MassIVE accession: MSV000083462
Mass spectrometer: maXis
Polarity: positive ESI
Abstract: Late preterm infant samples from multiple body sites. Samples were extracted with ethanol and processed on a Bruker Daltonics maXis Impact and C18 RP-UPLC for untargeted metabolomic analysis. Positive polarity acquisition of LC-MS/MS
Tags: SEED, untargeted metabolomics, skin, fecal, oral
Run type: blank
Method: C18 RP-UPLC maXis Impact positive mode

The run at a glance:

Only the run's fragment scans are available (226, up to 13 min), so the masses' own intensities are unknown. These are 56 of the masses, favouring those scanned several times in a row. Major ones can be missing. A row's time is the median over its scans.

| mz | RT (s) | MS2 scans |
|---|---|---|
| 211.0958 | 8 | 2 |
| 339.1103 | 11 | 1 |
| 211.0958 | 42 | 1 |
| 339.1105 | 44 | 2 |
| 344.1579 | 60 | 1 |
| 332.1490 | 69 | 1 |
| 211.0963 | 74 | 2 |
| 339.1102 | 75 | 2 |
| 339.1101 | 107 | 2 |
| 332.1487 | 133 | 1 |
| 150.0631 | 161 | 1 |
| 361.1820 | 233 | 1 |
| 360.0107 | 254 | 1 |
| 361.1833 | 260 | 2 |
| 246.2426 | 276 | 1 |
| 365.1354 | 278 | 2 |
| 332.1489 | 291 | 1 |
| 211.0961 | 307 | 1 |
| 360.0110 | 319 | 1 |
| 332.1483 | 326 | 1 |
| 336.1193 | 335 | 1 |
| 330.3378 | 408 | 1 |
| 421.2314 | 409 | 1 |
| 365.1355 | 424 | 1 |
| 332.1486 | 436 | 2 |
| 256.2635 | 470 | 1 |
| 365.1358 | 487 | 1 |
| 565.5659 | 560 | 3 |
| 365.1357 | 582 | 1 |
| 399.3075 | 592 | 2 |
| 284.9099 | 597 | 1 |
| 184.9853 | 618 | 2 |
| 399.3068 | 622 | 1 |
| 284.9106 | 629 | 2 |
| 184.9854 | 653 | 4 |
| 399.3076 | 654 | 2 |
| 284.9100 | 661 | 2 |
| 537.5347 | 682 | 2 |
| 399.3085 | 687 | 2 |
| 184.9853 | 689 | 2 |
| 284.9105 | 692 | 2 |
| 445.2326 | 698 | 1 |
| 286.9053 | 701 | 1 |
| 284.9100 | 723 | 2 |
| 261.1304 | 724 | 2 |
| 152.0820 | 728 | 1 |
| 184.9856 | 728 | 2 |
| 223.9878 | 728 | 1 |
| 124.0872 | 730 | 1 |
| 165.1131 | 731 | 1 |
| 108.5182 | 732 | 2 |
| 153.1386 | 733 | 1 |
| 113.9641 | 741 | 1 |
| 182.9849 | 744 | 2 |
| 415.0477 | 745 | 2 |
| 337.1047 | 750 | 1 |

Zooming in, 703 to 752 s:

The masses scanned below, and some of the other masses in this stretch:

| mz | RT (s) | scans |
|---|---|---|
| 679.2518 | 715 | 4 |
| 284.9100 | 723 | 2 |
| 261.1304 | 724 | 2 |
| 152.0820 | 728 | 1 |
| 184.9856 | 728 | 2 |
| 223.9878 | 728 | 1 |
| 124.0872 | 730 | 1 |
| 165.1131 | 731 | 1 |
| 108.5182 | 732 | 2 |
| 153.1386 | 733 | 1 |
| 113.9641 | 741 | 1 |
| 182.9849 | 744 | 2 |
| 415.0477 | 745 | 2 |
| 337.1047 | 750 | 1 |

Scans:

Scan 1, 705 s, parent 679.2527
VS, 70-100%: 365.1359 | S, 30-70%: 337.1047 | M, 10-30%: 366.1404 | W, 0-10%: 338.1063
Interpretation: Tentative formulas, best first: C40H39O10+, score 0.14. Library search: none.

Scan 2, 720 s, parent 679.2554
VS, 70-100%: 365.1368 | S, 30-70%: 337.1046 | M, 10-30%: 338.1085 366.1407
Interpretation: Tentative formulas, best first: C28H43N2O17+, score 0.08. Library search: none.

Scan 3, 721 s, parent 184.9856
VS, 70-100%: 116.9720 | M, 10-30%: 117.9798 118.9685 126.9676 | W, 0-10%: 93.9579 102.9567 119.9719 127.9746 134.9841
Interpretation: Likely inorganic or metal-containing ion. Estimated probability 0.80.

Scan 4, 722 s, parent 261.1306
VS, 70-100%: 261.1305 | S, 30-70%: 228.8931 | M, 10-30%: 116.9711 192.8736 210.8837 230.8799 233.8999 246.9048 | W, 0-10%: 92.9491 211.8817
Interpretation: Likely inorganic or metal-containing ion. Estimated probability 0.80.

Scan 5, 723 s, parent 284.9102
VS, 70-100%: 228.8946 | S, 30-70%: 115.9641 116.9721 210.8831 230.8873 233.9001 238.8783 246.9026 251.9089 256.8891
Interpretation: Likely inorganic or metal-containing ion. Estimated probability 0.80.

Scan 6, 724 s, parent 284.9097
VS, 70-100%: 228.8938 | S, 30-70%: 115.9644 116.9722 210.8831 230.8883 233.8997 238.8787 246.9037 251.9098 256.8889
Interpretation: Likely inorganic or metal-containing ion. Estimated probability 0.80.

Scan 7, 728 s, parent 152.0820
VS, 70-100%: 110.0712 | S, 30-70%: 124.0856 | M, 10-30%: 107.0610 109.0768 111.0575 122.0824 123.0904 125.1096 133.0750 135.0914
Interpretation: Ion C7H10N3O+, likely [M+H]+ of C7H9N3O; structure open. Estimated probability 0.88.
Structure candidates for C7H11N3O2 [M+H-H2O]+, most likely first: 1-Methyl-L-histidine, Cn1cnc(CC(N)C(=O)O)c1 17%; none of these 83%
Peak formulas, by exact mass: 107.0610 C6H7N2+; 109.0768 C6H9N2+; 110.0712 C5H8N3+; 124.0856 C6H10N3+

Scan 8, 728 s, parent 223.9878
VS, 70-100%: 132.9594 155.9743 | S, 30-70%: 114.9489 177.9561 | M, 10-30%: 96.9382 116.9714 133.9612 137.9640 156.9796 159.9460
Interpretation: Likely inorganic or metal-containing ion. Estimated probability 0.80.

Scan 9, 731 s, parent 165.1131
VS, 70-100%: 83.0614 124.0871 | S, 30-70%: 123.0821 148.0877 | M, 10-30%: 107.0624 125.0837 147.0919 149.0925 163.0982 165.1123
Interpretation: Tentative composition C8H13N4+. Estimated probability 0.81.
Peak formulas, by exact mass: 83.0614 C4H7N2+; 107.0624 C6H7N2+; 124.0871 C6H10N3+; 125.0837 C5H9N4+; 148.0877 C8H10N3+; 165.1123 precursor

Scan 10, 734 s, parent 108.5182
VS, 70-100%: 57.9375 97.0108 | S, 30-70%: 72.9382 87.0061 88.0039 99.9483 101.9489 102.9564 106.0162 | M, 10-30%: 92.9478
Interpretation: Likely inorganic or metal-containing ion. A better scan would help confirm this. Estimated probability 0.78.

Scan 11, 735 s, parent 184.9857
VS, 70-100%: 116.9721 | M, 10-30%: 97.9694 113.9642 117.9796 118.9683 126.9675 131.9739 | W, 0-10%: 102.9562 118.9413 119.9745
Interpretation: Likely inorganic or metal-containing ion. Estimated probability 0.80.

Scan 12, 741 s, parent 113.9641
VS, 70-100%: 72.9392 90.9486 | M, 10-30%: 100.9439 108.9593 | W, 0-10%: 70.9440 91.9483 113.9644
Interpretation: Likely inorganic or metal-containing ion. Estimated probability 0.80.

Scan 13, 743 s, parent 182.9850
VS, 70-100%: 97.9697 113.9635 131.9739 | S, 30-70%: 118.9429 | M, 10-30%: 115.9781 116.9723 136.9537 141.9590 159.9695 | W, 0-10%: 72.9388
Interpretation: Likely inorganic or metal-containing ion. Estimated probability 0.80.

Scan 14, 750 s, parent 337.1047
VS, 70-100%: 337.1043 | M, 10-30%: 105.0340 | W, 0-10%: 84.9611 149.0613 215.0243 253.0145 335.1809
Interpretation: Likely Diethylene glycol dibenzoate, O=C(OCCOCCOC(=O)c1ccccc1)c1ccccc1 or a close isomer (C18H18O5, [M+Na]+). Estimated probability 0.79. Class: Benzene and substituted derivatives.
Structure candidates for C18H18O5 [M+Na]+, most likely first: Diethylene glycol dibenzoate, O=C(OCCOCCOC(=O)c1ccccc1)c1ccccc1 36%; none of these 64%
Peak formulas, by exact mass: 105.0340 C7H5O+; 149.0613 C9H9O2+; 337.1043 precursor

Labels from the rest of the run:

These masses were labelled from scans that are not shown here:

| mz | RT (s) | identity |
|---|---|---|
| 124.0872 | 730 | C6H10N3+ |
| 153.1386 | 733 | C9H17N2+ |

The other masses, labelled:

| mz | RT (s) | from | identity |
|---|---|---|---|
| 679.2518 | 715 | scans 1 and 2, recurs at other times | unassigned (perhaps background, or a peak's tail) |
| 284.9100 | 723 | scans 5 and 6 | probably an inorganic or metal-containing ion |
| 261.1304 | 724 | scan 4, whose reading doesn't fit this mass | unassigned |
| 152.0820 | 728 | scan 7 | probably C7H9N3O [M+H]+ |
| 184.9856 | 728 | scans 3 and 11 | probably an inorganic or metal-containing ion |
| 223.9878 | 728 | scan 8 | probably an inorganic or metal-containing ion |
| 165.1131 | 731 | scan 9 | tentatively C8H13N4+ |
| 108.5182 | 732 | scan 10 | probably an inorganic or metal-containing ion |
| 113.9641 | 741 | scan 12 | probably an inorganic or metal-containing ion |
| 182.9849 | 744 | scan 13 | probably an inorganic or metal-containing ion |
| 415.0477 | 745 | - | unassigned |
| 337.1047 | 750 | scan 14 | likely Diethylene glycol dibenzoate or an isomer, C18H18O5 [M+Na]+, usually a lab contaminant |